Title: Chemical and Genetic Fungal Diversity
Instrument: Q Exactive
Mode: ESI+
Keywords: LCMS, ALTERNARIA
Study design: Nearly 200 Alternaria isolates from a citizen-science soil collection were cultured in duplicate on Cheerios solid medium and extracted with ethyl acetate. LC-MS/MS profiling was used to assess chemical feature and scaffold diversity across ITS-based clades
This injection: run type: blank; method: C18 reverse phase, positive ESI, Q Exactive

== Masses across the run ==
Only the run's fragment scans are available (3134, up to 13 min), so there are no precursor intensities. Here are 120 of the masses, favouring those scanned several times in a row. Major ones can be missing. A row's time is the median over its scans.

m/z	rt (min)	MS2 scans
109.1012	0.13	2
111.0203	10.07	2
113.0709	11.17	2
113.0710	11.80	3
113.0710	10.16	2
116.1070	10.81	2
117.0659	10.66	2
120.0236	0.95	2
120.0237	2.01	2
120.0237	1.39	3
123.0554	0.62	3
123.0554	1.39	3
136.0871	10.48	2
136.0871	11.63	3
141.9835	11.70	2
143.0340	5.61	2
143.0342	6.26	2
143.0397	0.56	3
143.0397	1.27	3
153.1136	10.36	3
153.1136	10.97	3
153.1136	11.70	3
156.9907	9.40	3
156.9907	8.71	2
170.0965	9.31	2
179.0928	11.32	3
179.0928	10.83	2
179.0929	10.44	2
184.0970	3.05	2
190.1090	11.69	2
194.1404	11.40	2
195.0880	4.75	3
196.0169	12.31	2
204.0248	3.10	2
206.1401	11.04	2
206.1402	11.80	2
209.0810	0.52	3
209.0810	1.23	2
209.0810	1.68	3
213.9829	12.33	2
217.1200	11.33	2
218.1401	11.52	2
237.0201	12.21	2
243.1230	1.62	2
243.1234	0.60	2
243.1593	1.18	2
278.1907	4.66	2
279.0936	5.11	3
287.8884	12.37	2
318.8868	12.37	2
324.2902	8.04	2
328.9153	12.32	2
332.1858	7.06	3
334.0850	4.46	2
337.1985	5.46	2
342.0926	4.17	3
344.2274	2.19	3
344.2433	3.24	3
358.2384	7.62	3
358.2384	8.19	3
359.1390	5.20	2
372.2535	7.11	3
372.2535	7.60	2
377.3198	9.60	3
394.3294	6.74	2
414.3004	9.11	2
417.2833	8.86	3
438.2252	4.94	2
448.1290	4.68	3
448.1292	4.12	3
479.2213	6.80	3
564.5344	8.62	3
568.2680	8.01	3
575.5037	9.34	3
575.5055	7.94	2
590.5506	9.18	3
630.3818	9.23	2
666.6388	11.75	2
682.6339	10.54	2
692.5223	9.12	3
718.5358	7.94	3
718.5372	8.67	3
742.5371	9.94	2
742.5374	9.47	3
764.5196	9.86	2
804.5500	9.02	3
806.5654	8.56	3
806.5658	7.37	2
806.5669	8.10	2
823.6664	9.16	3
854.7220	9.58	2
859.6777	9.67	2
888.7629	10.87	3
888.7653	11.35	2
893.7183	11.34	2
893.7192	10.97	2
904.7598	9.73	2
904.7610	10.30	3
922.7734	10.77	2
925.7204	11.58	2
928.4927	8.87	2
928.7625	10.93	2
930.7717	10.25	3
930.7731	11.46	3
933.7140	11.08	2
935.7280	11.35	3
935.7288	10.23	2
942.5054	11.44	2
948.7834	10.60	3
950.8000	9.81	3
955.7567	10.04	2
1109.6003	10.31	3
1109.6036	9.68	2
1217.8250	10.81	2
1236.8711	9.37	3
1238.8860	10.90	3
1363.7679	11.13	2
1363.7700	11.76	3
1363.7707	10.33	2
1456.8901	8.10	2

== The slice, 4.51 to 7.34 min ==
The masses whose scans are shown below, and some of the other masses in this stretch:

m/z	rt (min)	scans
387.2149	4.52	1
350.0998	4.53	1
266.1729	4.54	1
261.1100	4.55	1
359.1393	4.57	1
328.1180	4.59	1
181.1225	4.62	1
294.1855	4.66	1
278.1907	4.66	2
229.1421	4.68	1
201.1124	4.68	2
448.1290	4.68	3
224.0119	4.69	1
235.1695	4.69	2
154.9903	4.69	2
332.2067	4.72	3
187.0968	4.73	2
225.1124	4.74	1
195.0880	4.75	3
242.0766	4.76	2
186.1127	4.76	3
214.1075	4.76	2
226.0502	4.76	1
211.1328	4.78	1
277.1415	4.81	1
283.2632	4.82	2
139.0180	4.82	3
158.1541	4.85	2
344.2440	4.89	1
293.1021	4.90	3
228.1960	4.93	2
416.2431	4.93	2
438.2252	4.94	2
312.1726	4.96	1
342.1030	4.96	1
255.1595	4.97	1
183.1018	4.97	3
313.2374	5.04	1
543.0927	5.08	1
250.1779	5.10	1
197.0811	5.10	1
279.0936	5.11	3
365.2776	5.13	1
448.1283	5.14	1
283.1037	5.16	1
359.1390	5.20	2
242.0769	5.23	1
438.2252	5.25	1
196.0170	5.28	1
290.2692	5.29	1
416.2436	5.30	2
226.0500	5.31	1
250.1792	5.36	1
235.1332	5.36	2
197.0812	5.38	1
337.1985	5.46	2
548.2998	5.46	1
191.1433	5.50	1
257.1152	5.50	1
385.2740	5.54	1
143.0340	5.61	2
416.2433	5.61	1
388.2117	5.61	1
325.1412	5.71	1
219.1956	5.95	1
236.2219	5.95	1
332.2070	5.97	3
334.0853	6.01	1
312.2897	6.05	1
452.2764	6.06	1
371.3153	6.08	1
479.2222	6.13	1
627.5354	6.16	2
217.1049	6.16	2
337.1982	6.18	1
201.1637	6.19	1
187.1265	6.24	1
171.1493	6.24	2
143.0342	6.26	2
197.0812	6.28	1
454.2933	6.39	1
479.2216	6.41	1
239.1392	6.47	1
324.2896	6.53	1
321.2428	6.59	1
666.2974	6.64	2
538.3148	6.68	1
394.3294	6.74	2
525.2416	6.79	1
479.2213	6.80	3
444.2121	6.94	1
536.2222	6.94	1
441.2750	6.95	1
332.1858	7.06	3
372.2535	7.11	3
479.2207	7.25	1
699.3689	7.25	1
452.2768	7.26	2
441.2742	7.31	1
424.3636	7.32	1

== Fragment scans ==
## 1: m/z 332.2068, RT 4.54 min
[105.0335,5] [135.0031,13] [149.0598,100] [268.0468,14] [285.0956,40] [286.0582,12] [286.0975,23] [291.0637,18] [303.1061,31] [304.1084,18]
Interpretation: Tentative composition C16H30NO6+. A better scan would help confirm this. Much of the strong signal is not assigned to this ion.

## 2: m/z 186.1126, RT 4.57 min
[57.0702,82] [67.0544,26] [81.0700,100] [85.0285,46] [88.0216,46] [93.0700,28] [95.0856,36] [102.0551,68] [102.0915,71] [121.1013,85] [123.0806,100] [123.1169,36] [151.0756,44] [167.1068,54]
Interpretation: Likely formula C9H15NO3 ([M+H]+, ion C9H16NO3+). Confidence 0.80.
Annotated peaks:
  151.0756 C9H11O2+ (H2O + NH3 lost)
  123.0806 C8H11O+ (CH5NO2 lost)
  102.0915 C5H12NO+ (C4H4O2 lost)
  102.0551 C4H8NO2+ (C5H8O lost)
  95.0856 C7H11+ (C2H5NO3 lost)
  93.0700 C7H9+ (C2H7NO3 lost)
  85.0285 C4H5O2+
  81.0700 C6H9+
  67.0544 C5H7+
  57.0702 C4H9+
Structure candidates for C9H15NO3 [M+H]+, most likely first:
  CC(=O)CC(=O)NC(=O)CC(C)C (in silico) 0.07
  2-methyl-N-(3-oxobutanoyl)butanamide, CCC(C)C(=O)NC(=O)CC(C)=O 0.06
  N-(3-oxobutanoyl)pentanamide, CCCCC(=O)NC(=O)CC(C)=O 0.04
  something else 0.83

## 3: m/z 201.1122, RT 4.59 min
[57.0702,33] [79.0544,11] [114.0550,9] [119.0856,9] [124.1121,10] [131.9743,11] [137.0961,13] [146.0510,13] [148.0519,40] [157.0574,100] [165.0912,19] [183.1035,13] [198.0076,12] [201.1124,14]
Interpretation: Likely formula C10H16O4 ([M+H]+, ion C10H17O4+).

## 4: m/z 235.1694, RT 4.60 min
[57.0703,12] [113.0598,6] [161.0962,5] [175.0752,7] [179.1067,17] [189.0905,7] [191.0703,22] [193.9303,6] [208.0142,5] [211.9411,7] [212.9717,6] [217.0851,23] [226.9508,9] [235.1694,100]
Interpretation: Tentative composition C15H23O2+.

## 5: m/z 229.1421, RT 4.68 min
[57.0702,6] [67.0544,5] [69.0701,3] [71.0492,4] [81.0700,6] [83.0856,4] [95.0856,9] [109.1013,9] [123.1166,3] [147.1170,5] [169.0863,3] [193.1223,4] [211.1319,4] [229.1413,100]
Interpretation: Tentative composition C10H22NaO4+. This spectrum alone may not be enough to confirm it. Confidence 0.55.
Annotated peaks:
  229.1413 precursor
  123.1166 C9H15+
  109.1013 C8H13+
  95.0856 C7H11+
  83.0856 C6H11+
  81.0700 C6H9+
  71.0492 C4H7O+
  69.0701 C5H9+
  67.0544 C5H7+
  57.0702 C4H9+

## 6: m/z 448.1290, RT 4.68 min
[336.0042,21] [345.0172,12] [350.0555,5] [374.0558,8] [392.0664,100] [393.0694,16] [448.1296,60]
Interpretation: Likely metal adduct ion. Confidence 0.50.

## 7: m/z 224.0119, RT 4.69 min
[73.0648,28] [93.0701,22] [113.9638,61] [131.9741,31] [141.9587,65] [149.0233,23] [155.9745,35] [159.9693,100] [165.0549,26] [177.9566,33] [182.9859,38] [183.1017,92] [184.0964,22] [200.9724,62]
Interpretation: Likely iron adduct ion: FeC7H10N3O2+. Confidence 0.90.

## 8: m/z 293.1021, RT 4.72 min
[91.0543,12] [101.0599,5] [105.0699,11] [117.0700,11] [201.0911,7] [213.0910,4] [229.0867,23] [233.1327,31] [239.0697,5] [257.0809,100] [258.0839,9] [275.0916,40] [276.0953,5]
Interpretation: [M+H]+ of C15H16O6, probably Altenuene, COc1cc(O)c2c(c1)C1=CC(O)C(O)CC1(C)OC2=O. Confidence 0.89.
Annotated peaks:
  275.0916 C15H15O5+ (H2O lost)
  257.0809 C15H13O4+ (2 H2O lost)
  239.0697 C15H11O3+ (3 H2O lost)
  229.0867 C14H13O3+ (CH2O2 + H2O lost)
  213.0910 C14H13O2+ (CH4O4 lost)
  201.0911 C13H13O2+ (C2H4O4 lost)
  117.0700 C9H9+
  105.0699 C8H9+
  101.0599 C5H9O2+
  91.0543 C7H7+
Structure candidates for C15H16O6 [M+H]+, most likely first:
  Altenuene, COc1cc(O)c2c(c1)C1=CC(O)C(O)CC1(C)OC2=O 0.89
  something else 0.11

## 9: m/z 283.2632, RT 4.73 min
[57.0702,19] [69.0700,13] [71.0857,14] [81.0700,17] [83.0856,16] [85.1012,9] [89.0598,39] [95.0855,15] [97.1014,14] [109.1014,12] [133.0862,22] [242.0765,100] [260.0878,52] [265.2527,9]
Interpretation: The ion is C18H35O2+.

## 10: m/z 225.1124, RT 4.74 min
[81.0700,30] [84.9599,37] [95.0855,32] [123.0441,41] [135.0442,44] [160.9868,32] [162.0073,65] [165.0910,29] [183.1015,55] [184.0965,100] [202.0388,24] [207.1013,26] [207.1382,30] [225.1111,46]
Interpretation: Likely formula C12H16O4 ([M+H]+, ion C12H17O4+). Confidence 0.96.
Annotated peaks:
  225.1111 precursor
  207.1013 C12H15O3+ (H2O lost)
  183.1015 C10H15O3+ (C2H2O lost)
  165.0910 C10H13O2+ (C2H4O2 lost)
  135.0442 C8H7O2+ (C4H10O2 lost)
  123.0441 C7H7O2+
  95.0855 C7H11+
  81.0700 C6H9+

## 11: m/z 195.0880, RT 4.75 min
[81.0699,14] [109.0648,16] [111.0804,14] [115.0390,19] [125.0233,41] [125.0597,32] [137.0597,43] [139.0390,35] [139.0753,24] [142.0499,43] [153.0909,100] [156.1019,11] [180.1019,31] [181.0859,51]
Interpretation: Low-mass fragments fit 156.1019 C8H14NO2+, 142.0499 C6H8NO3+, 139.0390 C7H7O3+, 125.0597 C7H9O2+, 125.0233 C6H5O3+.

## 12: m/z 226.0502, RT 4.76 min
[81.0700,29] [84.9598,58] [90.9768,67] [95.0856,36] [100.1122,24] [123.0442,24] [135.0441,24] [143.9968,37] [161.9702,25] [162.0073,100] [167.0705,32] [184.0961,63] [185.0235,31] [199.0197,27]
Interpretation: Unknown.

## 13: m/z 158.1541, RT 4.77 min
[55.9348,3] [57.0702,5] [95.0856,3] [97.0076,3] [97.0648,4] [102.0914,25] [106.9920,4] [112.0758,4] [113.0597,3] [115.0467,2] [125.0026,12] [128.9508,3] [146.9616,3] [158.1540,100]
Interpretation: Likely formula C9H19NO ([M+H]+, ion C9H20NO+).

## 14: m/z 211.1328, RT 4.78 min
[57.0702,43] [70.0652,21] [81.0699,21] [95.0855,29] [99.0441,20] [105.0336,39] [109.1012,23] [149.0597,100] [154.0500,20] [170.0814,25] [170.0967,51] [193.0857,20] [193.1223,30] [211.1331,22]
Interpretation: Neutral losses: H2O to 193.1223. Low-mass fragments fit 109.1012 C8H13+, 99.0441 C5H7O2+, 95.0855 C7H11+, 81.0699 C6H9+, 57.0702 C4H9+.

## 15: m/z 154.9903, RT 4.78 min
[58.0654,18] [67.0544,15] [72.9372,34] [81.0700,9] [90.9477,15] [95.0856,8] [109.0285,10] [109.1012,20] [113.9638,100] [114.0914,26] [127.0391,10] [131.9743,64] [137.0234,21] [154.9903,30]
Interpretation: Likely iron adduct ion: FeC4H7N2O+. Confidence 0.93.

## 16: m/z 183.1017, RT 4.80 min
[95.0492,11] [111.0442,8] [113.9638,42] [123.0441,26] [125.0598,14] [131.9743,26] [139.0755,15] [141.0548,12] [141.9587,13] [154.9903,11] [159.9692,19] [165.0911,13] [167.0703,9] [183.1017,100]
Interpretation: Likely formula C10H14O3 ([M+H]+, ion C10H15O3+). Confidence 0.79.
Annotated peaks:
  183.1017 precursor
  167.0703 C9H11O3+ (CH4 lost)
  165.0911 C10H13O2+ (H2O lost)
  141.0548 C7H9O3+ (C3H6 lost)
  139.0755 C8H11O2+ (C2H4O lost)
  125.0598 C7H9O2+ (C3H6O lost)
  123.0441 C7H7O2+ (C3H8O lost)
  111.0442 C6H7O2+ (C4H8O lost)
  95.0492 C6H7O+ (C4H8O2 lost)

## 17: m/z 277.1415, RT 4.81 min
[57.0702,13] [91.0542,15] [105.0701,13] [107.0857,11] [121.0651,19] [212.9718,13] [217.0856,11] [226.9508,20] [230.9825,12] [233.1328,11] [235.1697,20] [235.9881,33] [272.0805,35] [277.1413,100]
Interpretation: Tentative composition C14H22NaO4+. Another ion of the same compound would help confirm this.

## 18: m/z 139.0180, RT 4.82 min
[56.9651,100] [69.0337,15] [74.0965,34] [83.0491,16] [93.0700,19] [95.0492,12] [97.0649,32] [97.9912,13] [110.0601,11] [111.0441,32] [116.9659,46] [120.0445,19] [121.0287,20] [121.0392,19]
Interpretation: Likely calcium adduct ion: CaC4H7N2O+. A better scan would help confirm this. Confidence 0.77.

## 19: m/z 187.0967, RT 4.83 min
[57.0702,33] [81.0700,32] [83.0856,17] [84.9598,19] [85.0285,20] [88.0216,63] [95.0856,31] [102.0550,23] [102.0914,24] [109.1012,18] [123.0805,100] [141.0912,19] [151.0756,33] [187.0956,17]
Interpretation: Likely formula C9H14O4 ([M+H]+, ion C9H15O4+). Confidence 0.89.
Annotated peaks:
  187.0956 precursor
  151.0756 C9H11O2+ (2 H2O lost)
  141.0912 C8H13O2+ (CH2O2 lost)
  123.0805 C8H11O+ (CH2O2 + H2O lost)
  109.1012 C8H13+ (CH2O4 lost)
  95.0856 C7H11+ (C2H4O4 lost)
  85.0285 C4H5O2+
  83.0856 C6H11+
  81.0700 C6H9+
  57.0702 C4H9+

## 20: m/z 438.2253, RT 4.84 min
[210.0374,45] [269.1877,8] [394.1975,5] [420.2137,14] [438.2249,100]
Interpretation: Likely formula C24H33NO5 ([M+Na]+, ion C24H33NNaO5+). Confidence 0.88.
Annotated peaks:
  438.2249 precursor
  420.2137 C24H31NNaO4+ (H2O lost)
  269.1877 C17H26NaO+
  210.0374 C7H9NNaO5+

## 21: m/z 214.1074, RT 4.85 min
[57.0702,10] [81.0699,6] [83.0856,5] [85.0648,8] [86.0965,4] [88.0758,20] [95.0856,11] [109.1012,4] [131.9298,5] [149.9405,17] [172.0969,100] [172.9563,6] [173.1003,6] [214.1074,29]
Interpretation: Likely formula C10H15NO4 ([M+H]+, ion C10H16NO4+). Confidence 0.85.
Annotated peaks:
  214.1074 precursor
  172.0969 C8H14NO3+ (C2H2O lost)
  109.1012 C8H13+
  95.0856 C7H11+
  88.0758 C4H10NO+
  86.0965 C5H12N+
  85.0648 C5H9O+
  83.0856 C6H11+
  81.0699 C6H9+
  57.0702 C4H9+

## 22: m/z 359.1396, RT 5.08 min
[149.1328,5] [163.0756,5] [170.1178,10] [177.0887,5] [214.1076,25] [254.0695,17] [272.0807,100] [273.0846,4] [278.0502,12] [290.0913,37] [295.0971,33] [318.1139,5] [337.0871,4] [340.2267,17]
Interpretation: Low-mass fragments fit 170.1178 C9H16NO2+, 149.1328 C11H17+.

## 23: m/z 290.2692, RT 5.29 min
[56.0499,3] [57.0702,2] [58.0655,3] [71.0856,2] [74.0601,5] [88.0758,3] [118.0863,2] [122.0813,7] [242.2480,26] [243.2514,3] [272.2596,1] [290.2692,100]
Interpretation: The ion is C16H36NO3+. Confidence 0.99. Class: Organonitrogen compounds.
Annotated peaks:
  290.2692 precursor
  272.2596 C16H34NO2+ (H2O lost)
  242.2480 C15H32NO+ (CH4O2 lost)
  122.0813 C4H12NO3+
  118.0863 C5H12NO2+
  88.0758 C4H10NO+
  74.0601 C3H8NO+
  71.0856 C5H11+
  58.0655 C3H8N+
  57.0702 C4H9+
  56.0499 C3H6N+

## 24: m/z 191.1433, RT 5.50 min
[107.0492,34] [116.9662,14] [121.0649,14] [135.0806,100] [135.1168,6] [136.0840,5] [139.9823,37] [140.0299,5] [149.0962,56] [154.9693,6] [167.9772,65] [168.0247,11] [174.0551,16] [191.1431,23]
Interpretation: The ion is C13H19O+. Confidence 0.99.
Annotated peaks:
  191.1431 precursor
  149.0962 C10H13O+ (C3H6 lost)
  135.1168 C10H15+ (C3H4O lost)
  135.0806 C9H11O+ (C4H8 lost)
  121.0649 C8H9O+ (C5H10 lost)
  107.0492 C7H7O+ (C6H12 lost)

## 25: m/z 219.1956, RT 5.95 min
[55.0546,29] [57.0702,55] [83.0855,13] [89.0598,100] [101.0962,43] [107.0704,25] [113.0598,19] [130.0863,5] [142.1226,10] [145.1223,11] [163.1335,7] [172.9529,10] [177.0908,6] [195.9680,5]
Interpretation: The ion is C12H27O3+. Confidence 1.00. Class: Organooxygen compounds.
Annotated peaks:
  163.1335 C8H19O3+ (C4H8 lost)
  145.1223 C8H17O2+ (C4H10O lost)
  107.0704 C4H11O3+
  101.0962 C6H13O+
  83.0855 C6H11+
  57.0702 C4H9+
  55.0546 C4H7+

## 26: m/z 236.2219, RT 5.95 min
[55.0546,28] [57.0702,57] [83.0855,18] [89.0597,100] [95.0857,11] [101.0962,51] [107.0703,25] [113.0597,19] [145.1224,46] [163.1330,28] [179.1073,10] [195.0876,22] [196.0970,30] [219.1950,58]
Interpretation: [M+NH4]+ of C12H26O3, probably 1-[2-(2-butoxyethoxy)ethoxy]butane, CCCCOCCOCCOCCCC. Confidence 0.73. Class: Organooxygen compounds.
Annotated peaks:
  219.1950 C12H27O3+ (NH3 lost)
  163.1330 C8H19O3+ (*OCCOCCOCCCC)
  107.0703 C4H11O3+
  101.0962 C6H13O+ (*CCOCCCC)
  95.0857 C7H11+
  83.0855 C6H11+
  57.0702 C4H9+ (*CCCC)
  55.0546 C4H7+
Structure candidates for C12H26O3 [M+NH4]+, most likely first:
  1-[2-(2-butoxyethoxy)ethoxy]butane, CCCCOCCOCCOCCCC 0.73
  something else 0.27

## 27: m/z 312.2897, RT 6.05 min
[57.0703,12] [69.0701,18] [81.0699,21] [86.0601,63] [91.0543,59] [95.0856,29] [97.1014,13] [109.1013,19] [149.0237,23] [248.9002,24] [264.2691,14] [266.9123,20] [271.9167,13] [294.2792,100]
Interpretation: A weak lead: SPB 19:2;O2, C19H37NO2, [M+H]+. Confidence 0.84.
Annotated peaks:
  294.2792 C19H36NO+ (H2O lost)
  264.2691 C18H34N+ (CH4O2 lost)
  109.1013 C8H13+
  97.1014 C7H13+
  95.0856 C7H11+
  91.0543 C7H7+
  86.0601 C4H8NO+
  81.0699 C6H9+
  69.0701 C5H9+
  57.0703 C4H9+

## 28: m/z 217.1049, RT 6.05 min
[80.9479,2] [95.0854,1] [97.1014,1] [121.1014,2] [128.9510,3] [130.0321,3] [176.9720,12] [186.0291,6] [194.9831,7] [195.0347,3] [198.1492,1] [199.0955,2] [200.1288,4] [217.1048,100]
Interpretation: Neutral losses: H2O to 199.0955.

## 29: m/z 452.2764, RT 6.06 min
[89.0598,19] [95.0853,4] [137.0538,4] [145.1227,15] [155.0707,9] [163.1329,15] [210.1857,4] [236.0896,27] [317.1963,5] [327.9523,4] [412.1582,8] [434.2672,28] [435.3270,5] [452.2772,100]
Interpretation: Tentatively Antibiotic PF 1052, CCC(C)C1C(=O)C(=C(O)C2C3C(C)CC(C)CC3C=CC2C2(C)OC2C)C(=O)N1C or a related isomer (C26H39NO4, [M+Na]+). Confidence 0.58.
Annotated peaks:
  452.2772 precursor
  434.2672 C26H37NNaO3+ (H2O lost)
  317.1963 C17H28NNaO3+•
  236.0896 C10H15NNaO4+
  210.1857 C13H24NO+
  163.1329 C8H19O3+
  155.0707 C8H11O3+
  145.1227 C8H17O2+
  95.0853 C7H11+

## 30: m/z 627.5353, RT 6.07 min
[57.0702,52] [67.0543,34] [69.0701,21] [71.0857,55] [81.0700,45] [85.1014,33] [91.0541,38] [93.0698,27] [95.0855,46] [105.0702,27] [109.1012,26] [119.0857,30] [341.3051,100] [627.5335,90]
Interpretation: Tentative composition C41H71O4+. Confidence 0.51.
Annotated peaks:
  627.5335 precursor
  341.3051 C21H41O3+
  119.0857 C9H11+
  109.1012 C8H13+
  105.0702 C8H9+
  95.0855 C7H11+
  93.0698 C7H9+
  91.0541 C7H7+
  85.1014 C6H13+
  81.0700 C6H9+
  71.0857 C5H11+
  69.0701 C5H9+
  67.0543 C5H7+
  57.0702 C4H9+

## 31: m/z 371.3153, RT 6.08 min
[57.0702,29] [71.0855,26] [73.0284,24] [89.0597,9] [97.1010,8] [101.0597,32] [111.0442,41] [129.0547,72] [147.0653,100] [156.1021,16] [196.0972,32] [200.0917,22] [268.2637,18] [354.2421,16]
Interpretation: [M+H]+ of C22H42O4, probably Di(2-ethylhexyl) adipate, CCCCC(CC)COC(=O)CCCCC(=O)OCC(CC)CCCC. Confidence 0.83. Class: Fatty Acyls.
Annotated peaks:
  147.0653 C6H11O4+
  129.0547 C6H9O3+
  111.0442 C6H7O2+
  101.0597 C5H9O2+
  97.1010 C7H13+
  73.0284 C3H5O2+
  71.0855 C5H11+
  57.0702 C4H9+ (*CCCC)
Structure candidates for C22H42O4 [M+H]+, most likely first:
  Di(2-ethylhexyl) adipate, CCCCC(CC)COC(=O)CCCCC(=O)OCC(CC)CCCC 0.83
  something else 0.17

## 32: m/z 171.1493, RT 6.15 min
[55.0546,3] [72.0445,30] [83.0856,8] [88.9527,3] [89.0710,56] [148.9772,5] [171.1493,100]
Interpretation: Tentatively 3-Cyclohexyl-1,1-dimethylurea, CN(C)C(=O)NC1CCCCC1 (C9H18N2O, [M+H]+). Confidence 0.64.
Annotated peaks:
  171.1493 precursor
  89.0710 C3H9N2O+ (C6H10 lost)
  83.0856 C6H11+ (C3H8N2O lost)
  72.0445 C3H6NO+ (C6H13N lost)
  55.0546 C4H7+
Structure candidates for C9H18N2O [M+H]+, most likely first:
  3-Cyclohexyl-1,1-dimethylurea, CN(C)C(=O)NC1CCCCC1 0.64
  something else 0.36

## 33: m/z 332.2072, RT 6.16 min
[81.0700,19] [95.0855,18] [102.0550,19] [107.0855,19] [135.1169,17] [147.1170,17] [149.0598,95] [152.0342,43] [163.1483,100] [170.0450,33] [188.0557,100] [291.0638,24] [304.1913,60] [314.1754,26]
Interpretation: Low-mass fragments fit 163.1483 C12H19+, 135.1169 C10H15+, 107.0855 C8H11+, 102.0550 C4H8NO2+, 95.0855 C7H11+, 81.0700 C6H9+.

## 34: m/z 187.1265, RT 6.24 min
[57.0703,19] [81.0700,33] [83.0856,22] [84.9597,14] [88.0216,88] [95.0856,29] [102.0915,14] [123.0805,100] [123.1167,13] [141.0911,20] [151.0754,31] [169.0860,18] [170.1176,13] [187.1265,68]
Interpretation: Tentative composition C9H19N2S+.

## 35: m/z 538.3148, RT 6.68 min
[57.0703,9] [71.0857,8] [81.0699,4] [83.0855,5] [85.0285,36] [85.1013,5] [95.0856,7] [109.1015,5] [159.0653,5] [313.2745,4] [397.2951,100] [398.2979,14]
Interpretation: The ion is C25H49NO9P+. Confidence 0.95. Class: Glycerophospholipids.
Annotated peaks:
  397.2951 C23H41O5+
  313.2745 C19H37O3+
  159.0653 C7H11O4+
  109.1015 C8H13+
  95.0856 C7H11+
  85.1013 C6H13+
  85.0285 C4H5O2+
  83.0855 C6H11+
  81.0699 C6H9+
  71.0857 C5H11+
  57.0703 C4H9+

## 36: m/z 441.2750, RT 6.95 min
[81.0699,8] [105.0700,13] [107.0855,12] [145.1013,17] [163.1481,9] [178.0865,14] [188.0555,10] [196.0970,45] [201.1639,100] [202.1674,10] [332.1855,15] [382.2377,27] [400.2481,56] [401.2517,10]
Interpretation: The ion is C26H37N2O4+. Another ion of the same compound would help confirm this. Confidence 0.93.
Annotated peaks:
  400.2481 C24H34NO4+ (C2H3N lost)
  382.2377 C24H32NO3+ (C2H5NO lost)
  332.1855 C19H26NO4+
  201.1639 C15H21+
  196.0970 C10H14NO3+
  178.0865 C10H12NO2+
  163.1481 C12H19+
  145.1013 C11H13+
  107.0855 C8H11+
  105.0700 C8H9+
  81.0699 C6H9+

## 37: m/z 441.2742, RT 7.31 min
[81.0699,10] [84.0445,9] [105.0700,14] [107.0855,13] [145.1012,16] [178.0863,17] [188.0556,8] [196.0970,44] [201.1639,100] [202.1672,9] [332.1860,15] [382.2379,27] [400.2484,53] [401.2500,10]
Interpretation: The ion is C26H37N2O4+. Another ion of the same compound would help confirm this. Confidence 0.91.
Annotated peaks:
  400.2484 C24H34NO4+ (C2H3N lost)
  382.2379 C24H32NO3+ (C2H5NO lost)
  332.1860 C19H26NO4+
  201.1639 C15H21+
  196.0970 C10H14NO3+
  178.0863 C10H12NO2+
  145.1012 C11H13+
  107.0855 C8H11+
  105.0700 C8H9+
  84.0445 C4H6NO+
  81.0699 C6H9+

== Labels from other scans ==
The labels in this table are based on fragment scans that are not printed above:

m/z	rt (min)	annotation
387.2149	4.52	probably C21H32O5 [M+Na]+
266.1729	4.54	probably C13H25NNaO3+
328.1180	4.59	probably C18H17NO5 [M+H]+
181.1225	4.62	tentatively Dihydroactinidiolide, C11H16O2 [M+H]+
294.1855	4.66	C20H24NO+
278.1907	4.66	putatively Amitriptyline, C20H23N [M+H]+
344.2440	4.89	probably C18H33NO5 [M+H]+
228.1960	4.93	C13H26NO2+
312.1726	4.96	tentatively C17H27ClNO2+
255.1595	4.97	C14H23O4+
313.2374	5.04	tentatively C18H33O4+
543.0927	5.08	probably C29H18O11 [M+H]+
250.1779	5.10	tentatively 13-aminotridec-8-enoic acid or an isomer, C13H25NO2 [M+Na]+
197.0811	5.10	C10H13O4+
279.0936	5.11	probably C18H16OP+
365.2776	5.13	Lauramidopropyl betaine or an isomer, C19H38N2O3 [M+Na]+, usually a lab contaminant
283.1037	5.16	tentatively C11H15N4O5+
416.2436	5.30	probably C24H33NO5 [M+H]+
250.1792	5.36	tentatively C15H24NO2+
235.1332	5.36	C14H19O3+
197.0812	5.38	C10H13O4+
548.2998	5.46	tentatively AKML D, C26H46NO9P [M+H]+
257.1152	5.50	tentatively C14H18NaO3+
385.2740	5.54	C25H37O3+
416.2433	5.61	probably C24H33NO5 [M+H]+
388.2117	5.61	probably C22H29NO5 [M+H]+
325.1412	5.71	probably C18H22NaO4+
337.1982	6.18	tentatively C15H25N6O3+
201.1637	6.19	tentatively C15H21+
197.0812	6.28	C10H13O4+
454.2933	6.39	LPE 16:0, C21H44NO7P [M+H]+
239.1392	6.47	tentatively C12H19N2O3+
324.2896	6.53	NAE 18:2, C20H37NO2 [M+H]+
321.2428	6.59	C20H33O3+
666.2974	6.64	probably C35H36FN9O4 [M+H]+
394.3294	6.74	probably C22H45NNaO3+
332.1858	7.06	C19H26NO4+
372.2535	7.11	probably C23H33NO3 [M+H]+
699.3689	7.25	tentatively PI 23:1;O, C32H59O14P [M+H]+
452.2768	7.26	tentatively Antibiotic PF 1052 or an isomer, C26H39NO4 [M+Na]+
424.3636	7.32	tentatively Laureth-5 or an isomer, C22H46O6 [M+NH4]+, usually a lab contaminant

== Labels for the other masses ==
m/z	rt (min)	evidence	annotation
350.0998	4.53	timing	probably [M+Na]+ of the molecule that gives 328.1180 (C18H17NO5)
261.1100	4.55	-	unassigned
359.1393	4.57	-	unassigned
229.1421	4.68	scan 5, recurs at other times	tentatively C10H22NaO4+ (perhaps background, or a peak's tail)
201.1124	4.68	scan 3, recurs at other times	probably C10H16O4 [M+H]+ (perhaps background, or a peak's tail)
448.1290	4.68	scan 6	probably a metal adduct ion
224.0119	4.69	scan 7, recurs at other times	probably an iron adduct ion (perhaps background, or a peak's tail)
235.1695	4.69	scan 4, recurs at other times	tentatively C15H23O2+ (perhaps background, or a peak's tail)
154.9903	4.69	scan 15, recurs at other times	probably an iron adduct ion (perhaps background, or a peak's tail)
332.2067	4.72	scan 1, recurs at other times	tentatively C16H30NO6+ (the spectrum may be mixed) (perhaps background, or a peak's tail)
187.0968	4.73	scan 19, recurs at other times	probably C9H14O4 [M+H]+ (perhaps background, or a peak's tail)
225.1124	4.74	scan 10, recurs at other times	probably C12H16O4 [M+H]+ (perhaps background, or a peak's tail)
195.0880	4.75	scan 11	unassigned
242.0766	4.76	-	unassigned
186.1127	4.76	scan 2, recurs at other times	probably C9H15NO3 [M+H]+ (perhaps background, or a peak's tail)
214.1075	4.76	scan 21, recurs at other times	probably C10H15NO4 [M+H]+ (perhaps background, or a peak's tail)
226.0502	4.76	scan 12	unassigned
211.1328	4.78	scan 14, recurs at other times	unassigned (perhaps background, or a peak's tail)
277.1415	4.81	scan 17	tentatively C14H22NaO4+
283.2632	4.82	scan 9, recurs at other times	probably C18H35O2+ (perhaps background, or a peak's tail)
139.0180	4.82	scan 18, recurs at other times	probably a calcium adduct ion (perhaps background, or a peak's tail)
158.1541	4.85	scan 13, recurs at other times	probably C9H19NO [M+H]+ (perhaps background, or a peak's tail)
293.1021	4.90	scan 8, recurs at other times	likely Altenuene, C15H16O6 [M+H]+ (perhaps background, or a peak's tail)
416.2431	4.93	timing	probably [M+H]+ of the molecule that gives 438.2252 (C24H33NO5)
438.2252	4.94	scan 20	probably C24H33NO5 [M+Na]+
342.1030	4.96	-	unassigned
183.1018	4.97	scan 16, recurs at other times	probably C10H14O3 [M+H]+ (perhaps background, or a peak's tail)
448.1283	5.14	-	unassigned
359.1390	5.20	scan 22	unassigned
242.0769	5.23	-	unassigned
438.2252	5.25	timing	probably [M+Na]+ of the molecule that gives 416.2436 (C24H33NO5)
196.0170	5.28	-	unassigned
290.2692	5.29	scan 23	C16H36NO3+
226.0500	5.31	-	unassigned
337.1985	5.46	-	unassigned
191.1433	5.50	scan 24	C13H19O+
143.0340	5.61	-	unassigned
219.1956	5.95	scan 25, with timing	probably [M+H]+ of the molecule that gives 236.2219 (likely 1-[2-(2-butoxyethoxy)ethoxy]butane), usually a lab contaminant
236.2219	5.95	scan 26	likely 1-[2-(2-butoxyethoxy)ethoxy]butane, C12H26O3 [M+NH4]+, usually a lab contaminant
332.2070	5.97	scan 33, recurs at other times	unassigned (perhaps background, or a peak's tail)
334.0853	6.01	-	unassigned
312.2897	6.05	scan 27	tentatively SPB 19:2;O2, C19H37NO2 [M+H]+
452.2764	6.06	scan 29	tentatively Antibiotic PF 1052 or an isomer, C26H39NO4 [M+Na]+
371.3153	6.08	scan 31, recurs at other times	likely Di(2-ethylhexyl) adipate, C22H42O4 [M+H]+, usually a lab contaminant (perhaps background, or a peak's tail)
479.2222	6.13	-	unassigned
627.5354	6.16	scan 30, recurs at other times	tentatively C41H71O4+ (perhaps background, or a peak's tail)
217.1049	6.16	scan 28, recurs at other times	unassigned (perhaps background, or a peak's tail)
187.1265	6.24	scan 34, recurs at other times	tentatively C9H19N2S+ (perhaps background, or a peak's tail)
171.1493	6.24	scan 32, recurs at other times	tentatively 3-Cyclohexyl-1,1-dimethylurea, C9H18N2O [M+H]+ (perhaps background, or a peak's tail)
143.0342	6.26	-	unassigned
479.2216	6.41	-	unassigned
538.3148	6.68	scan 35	C25H49NO9P+
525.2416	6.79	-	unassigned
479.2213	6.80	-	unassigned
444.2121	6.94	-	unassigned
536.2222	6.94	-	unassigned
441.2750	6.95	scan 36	probably C26H37N2O4+
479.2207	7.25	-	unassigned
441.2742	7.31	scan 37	probably C26H37N2O4+

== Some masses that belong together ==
- At 4.59 min, 2 masses probably come from one molecule, C18H17NO5: 328.1180 [M+H]+ and 350.0998 [M+Na]+.
- At 4.94 min, 2 masses probably come from one molecule, C24H33NO5: 438.2252 [M+Na]+ and 416.2431 [M+H]+.
- At 5.30 min, 2 masses probably come from one molecule, C24H33NO5: 416.2436 [M+H]+ and 438.2252 [M+Na]+.
- At 5.95 min, 2 masses probably come from one molecule, likely 1-[2-(2-butoxyethoxy)ethoxy]butane (C12H26O3), usually a lab contaminant: 236.2219 [M+NH4]+ and 219.1956 [M+H]+.